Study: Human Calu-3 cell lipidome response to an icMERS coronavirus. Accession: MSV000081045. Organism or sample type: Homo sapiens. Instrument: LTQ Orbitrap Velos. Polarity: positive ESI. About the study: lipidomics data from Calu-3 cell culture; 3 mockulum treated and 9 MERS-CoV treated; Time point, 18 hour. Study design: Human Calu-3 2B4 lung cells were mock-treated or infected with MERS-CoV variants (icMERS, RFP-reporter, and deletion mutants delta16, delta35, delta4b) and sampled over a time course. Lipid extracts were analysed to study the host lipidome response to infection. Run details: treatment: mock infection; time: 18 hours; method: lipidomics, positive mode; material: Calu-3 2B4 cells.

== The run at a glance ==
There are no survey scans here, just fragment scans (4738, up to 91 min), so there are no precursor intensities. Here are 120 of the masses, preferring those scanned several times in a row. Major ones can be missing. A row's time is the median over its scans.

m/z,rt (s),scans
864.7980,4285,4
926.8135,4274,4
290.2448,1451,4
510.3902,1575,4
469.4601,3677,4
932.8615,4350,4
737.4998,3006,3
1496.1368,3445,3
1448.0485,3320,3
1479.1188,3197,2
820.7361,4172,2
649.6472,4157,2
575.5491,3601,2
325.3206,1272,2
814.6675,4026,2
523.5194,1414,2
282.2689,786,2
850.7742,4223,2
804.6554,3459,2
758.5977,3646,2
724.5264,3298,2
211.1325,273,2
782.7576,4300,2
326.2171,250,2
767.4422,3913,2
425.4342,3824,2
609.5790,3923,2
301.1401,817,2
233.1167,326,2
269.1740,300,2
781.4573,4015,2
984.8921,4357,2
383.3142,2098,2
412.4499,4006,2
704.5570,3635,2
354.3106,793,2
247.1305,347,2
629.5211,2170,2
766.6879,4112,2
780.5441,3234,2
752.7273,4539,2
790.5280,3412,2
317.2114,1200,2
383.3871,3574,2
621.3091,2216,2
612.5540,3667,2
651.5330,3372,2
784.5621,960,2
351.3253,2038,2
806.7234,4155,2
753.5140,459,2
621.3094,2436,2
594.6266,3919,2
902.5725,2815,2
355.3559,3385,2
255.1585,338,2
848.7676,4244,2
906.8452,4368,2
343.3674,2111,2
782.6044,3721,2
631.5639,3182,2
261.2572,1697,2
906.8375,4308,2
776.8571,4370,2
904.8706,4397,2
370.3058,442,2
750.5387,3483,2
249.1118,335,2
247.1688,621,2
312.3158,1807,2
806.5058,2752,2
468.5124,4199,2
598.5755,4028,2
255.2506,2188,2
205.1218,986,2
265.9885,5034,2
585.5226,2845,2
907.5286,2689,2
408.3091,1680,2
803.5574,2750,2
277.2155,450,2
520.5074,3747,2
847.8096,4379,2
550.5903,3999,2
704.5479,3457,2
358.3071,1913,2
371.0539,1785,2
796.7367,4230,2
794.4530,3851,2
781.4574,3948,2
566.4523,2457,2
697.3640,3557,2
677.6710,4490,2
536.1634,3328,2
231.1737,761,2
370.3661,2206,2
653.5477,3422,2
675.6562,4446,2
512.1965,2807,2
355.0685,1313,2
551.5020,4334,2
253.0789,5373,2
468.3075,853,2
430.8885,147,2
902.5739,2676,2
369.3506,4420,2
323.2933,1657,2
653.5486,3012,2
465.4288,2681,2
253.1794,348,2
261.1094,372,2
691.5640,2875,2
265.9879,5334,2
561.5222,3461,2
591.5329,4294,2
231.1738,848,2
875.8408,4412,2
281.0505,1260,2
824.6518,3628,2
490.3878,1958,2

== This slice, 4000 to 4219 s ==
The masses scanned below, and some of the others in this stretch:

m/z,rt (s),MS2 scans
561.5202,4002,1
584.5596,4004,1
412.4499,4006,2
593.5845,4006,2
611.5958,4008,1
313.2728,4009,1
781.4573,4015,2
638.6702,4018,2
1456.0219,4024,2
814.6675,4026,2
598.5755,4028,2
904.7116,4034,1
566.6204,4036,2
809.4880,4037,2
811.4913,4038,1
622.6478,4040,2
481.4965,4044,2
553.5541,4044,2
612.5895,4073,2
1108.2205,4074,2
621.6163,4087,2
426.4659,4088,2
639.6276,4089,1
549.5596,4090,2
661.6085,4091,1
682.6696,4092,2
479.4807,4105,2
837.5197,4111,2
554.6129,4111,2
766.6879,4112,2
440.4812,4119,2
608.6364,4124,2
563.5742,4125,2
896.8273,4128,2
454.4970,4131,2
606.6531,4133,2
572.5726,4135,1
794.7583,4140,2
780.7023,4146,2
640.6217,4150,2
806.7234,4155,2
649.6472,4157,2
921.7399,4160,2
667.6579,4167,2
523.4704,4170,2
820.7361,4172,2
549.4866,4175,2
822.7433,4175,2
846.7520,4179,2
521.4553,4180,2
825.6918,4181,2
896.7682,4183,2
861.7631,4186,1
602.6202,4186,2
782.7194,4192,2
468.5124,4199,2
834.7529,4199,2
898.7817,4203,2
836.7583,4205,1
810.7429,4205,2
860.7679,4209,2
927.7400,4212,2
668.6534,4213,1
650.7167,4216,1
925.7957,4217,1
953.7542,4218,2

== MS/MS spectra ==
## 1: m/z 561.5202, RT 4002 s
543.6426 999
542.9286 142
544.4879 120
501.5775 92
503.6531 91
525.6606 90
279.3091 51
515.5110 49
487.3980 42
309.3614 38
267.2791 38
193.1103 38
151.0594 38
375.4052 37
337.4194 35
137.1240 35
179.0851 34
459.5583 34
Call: Ion formula probably C35H70NaO3+. Another ion of the same compound would help confirm this.

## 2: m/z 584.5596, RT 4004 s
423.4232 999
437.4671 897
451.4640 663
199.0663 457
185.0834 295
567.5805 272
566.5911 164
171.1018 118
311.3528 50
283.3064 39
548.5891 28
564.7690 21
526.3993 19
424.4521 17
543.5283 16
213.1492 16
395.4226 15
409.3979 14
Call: Ion formula probably C36H74NO4+. Much of the strong signal is not assigned to this ion.

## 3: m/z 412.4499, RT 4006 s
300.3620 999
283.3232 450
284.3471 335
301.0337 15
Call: Ion formula probably C27H58NO+. This scan alone may not settle the call.

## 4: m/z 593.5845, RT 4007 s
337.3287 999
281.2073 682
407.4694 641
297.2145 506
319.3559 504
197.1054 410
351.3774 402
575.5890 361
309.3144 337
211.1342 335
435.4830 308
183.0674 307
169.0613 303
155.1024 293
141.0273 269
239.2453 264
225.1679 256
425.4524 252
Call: Ion formula probably C39H77O3+. This scan alone may not settle the call. Much of the strong signal is not assigned to this ion.

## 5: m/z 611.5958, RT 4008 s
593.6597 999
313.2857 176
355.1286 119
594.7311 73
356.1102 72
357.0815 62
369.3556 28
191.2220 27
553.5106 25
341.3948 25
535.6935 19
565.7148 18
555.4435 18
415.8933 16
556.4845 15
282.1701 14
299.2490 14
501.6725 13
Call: The ion is C39H79O4+. This scan alone may not settle the call. Much of the strong signal is not assigned to this ion.

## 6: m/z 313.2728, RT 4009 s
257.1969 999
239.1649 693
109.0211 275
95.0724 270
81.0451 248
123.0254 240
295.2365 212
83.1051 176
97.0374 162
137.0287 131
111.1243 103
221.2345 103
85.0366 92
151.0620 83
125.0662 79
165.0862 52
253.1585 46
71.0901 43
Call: Ion formula probably C19H37O3+. This scan alone may not settle the call. Much of the strong signal is not assigned to this ion.

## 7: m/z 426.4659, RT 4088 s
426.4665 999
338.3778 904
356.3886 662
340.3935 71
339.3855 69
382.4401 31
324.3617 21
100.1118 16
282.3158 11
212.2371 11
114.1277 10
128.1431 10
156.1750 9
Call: The ion is C28H60NO+. Class: Organonitrogen compounds.
Peak formulas, by exact mass:
338.3778 C23H48N+
340.3935 C23H50N+
356.3886 C23H50NO+
426.4665 C28H60NO+ precursor

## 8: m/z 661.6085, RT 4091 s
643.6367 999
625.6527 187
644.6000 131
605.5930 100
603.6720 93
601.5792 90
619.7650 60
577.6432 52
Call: Reads as inorganic or metal-containing ion.

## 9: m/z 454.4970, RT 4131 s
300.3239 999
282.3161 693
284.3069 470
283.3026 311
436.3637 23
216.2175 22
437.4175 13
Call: Ion formula probably C30H64NO+.

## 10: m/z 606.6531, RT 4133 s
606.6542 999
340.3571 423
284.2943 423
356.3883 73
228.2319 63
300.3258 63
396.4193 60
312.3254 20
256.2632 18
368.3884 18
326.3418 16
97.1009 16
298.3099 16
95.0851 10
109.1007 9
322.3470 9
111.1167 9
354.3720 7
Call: Ion formula probably C41H84NO+.
Peak formulas, by exact mass:
228.2319 C14H30NO+
256.2632 C16H34NO+
284.2943 C18H38NO+
300.3258 C19H42NO+
312.3254 C20H42NO+
340.3571 C22H46NO+
356.3883 C23H50NO+
368.3884 C24H50NO+
396.4193 C26H54NO+
606.6542 C41H84NO+ precursor
Possible structures for C41H83NO [M+H]+ (probability):
0.07 CCCCCCCCCCCCCCCCCCCCCC(=O)NCCCCCCCCCCCCCCCCCCC (in silico)
0.05 CCCCCCCCCCCCCCCCCCCCCCCNC(=O)CCCCCCCCCCCCCCCCC (in silico)
0.88 none of these

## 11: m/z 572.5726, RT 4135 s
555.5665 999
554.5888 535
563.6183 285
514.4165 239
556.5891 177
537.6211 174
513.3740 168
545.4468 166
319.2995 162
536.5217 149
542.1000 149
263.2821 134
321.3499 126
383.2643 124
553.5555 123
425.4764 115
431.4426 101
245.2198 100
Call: Ion formula probably C37H75NNaO+. Another ion of the same compound would help confirm this.

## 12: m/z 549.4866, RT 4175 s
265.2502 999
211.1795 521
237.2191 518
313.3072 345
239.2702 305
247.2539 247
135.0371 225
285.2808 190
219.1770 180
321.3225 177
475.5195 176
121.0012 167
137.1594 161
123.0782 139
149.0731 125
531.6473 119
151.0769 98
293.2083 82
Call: The ion is C35H65O4+. This scan alone may not settle the call.

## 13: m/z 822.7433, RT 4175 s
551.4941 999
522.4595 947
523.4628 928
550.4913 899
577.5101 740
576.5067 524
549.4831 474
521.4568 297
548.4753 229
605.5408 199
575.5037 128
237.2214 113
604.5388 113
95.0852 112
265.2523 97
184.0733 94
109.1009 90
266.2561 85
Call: Ion formula probably C51H98NO6+. What was isolated is the M+2 isotope of that ion.

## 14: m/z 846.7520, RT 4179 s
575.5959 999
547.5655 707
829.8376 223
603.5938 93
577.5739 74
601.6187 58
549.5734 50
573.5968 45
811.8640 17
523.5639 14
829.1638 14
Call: Ion formula probably C53H100NO6+. This scan alone may not settle the call.

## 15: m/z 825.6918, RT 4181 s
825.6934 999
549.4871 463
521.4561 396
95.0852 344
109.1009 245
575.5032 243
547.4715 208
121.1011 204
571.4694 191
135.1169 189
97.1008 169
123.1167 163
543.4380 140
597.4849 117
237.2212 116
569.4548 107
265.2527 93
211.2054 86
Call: C51H94NaO6+; most likely C51H94O6 as [M+Na]+. No structure assigned. Class: Glycerolipids.
Peak formulas, by exact mass:
95.0852 C7H11+
97.1008 C7H13+
109.1009 C8H13+
121.1011 C9H13+
123.1167 C9H15+
135.1169 C10H15+
211.2054 C14H27O+
237.2212 C16H29O+
265.2527 C18H33O+
521.4561 C33H61O4+
569.4548 C35H62NaO4+
575.5032 C37H67O4+
597.4849 C37H66NaO4+
825.6934 C51H94NaO6+ precursor

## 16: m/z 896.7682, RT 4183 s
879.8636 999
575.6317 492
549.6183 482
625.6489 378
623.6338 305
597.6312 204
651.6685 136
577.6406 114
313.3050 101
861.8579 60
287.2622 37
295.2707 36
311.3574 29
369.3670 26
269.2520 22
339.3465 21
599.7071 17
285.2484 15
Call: Ion formula probably C57H102NO6+.

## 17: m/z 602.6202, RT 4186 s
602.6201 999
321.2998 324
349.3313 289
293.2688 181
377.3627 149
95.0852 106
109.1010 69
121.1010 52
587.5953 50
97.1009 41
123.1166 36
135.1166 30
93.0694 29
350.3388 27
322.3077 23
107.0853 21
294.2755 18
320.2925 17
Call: Fragments with one fitting formula: 135.1166 C10H15+, 123.1166 C9H15+, 121.1010 C9H13+, 109.1010 C8H13+, 107.0853 C8H11+, 97.1009 C7H13+, 95.0852 C7H11+, 93.0694 C7H9+. Formula: undetermined. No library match.

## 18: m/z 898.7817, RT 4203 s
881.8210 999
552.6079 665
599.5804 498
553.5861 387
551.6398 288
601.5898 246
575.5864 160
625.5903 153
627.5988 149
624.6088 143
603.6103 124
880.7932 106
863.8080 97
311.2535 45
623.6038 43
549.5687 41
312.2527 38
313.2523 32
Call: Ion formula probably C57H104NO6+.

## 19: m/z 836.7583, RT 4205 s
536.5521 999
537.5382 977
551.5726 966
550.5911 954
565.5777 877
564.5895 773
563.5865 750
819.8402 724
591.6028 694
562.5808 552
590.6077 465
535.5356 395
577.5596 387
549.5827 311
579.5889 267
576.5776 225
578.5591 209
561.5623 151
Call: Ion formula probably C52H100NO6+. What was isolated is the M+2 isotope of that ion.

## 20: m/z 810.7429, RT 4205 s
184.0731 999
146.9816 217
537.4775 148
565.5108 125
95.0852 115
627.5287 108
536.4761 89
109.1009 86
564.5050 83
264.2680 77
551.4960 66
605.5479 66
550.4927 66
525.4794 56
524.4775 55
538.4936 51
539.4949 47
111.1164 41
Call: Fragments with one fitting formula: 109.1009 C8H13+, 95.0852 C7H11+. Formula: undetermined. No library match.

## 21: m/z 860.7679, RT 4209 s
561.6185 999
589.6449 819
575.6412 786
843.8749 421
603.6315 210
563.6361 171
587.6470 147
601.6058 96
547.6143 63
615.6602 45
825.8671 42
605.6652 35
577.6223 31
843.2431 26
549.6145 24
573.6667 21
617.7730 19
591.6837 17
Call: The ion is C54H102NO6+. This scan alone may not settle the call.

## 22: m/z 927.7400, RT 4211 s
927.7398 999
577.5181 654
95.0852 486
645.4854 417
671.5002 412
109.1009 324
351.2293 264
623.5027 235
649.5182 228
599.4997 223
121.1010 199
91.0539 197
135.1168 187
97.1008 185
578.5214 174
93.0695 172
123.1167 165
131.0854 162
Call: Ion formula probably C59H100NaO6+.
Peak formulas, by exact mass:
91.0539 C7H7+
93.0695 C7H9+
95.0852 C7H11+
97.1008 C7H13+
109.1009 C8H13+
121.1010 C9H13+
123.1167 C9H15+
131.0854 C10H11+
135.1168 C10H15+
351.2293 C22H32NaO2+
599.4997 C37H68NaO4+
671.5002 C43H68NaO4+
927.7398 C59H100NaO6+ precursor

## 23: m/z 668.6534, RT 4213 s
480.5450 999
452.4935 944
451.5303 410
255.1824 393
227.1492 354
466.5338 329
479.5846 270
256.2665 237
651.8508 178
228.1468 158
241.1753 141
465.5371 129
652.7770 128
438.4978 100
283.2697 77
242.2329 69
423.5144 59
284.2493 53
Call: Ion formula probably C42H86NO4+.

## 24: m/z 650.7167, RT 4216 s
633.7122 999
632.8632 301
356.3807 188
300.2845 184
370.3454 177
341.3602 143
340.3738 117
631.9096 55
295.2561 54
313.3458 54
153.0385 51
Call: Reads as inorganic or metal-containing ion. This scan alone may not settle the call.

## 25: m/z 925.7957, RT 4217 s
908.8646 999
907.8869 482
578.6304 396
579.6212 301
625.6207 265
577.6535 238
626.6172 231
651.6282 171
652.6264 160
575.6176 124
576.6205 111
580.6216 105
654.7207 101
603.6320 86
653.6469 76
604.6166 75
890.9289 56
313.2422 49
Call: Ion formula probably C58H105N2O6+. Another ion of the same compound would help confirm this.

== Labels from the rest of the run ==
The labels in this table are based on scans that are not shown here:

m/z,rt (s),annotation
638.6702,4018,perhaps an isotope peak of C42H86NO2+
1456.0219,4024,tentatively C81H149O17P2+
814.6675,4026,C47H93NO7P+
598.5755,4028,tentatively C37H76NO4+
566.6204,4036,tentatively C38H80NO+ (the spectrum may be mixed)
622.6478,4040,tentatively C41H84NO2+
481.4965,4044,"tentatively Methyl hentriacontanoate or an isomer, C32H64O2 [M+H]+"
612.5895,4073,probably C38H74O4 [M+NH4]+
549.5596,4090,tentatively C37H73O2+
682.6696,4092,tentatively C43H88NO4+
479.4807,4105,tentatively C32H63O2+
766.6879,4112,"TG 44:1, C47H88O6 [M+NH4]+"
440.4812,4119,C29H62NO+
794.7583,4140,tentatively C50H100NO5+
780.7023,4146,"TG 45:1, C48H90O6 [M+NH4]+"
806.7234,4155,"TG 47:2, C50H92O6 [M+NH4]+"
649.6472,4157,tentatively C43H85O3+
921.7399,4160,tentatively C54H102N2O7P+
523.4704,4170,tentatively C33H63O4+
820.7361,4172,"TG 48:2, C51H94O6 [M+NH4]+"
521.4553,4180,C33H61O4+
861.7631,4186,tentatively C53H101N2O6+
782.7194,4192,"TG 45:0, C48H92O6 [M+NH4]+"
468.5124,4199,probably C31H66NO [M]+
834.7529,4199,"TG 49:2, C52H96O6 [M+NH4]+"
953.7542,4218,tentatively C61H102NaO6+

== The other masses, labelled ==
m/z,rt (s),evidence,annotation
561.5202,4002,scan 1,tentatively C35H70NaO3+
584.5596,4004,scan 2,tentatively C36H74NO4+ (the spectrum may be mixed)
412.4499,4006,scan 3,tentatively C27H58NO+
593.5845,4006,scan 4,tentatively C39H77O3+ (the spectrum may be mixed)
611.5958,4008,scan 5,probably C39H79O4+ (the spectrum may be mixed)
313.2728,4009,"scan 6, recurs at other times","tentatively C19H37O3+ (the spectrum may be mixed) (perhaps background, or a peak's tail)"
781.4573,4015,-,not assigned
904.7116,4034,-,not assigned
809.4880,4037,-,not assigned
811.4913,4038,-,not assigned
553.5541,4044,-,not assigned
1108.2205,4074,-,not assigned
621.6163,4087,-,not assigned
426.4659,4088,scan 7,C28H60NO+
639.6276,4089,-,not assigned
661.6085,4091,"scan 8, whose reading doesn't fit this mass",not assigned
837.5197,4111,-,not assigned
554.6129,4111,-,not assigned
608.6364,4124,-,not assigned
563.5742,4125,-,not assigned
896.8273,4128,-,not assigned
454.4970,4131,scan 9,tentatively C30H64NO+
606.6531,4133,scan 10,tentatively C41H84NO+
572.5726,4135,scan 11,tentatively C37H75NNaO+
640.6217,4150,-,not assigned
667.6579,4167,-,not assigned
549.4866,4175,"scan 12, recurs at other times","probably C35H65O4+ (perhaps background, or a peak's tail)"
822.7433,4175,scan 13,perhaps an isotope peak of C51H98NO6+
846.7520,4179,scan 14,tentatively C53H100NO6+
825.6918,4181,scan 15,probably C51H94O6 [M+Na]+
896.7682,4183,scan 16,tentatively C57H102NO6+
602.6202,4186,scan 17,not assigned
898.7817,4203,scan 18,tentatively C57H104NO6+
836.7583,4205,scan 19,perhaps an isotope peak of C52H100NO6+
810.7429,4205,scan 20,not assigned
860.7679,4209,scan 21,probably C54H102NO6+
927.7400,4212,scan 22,tentatively C59H100NaO6+
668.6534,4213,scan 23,tentatively C42H86NO4+
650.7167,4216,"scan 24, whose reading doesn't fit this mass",not assigned
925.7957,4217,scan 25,tentatively C58H105N2O6+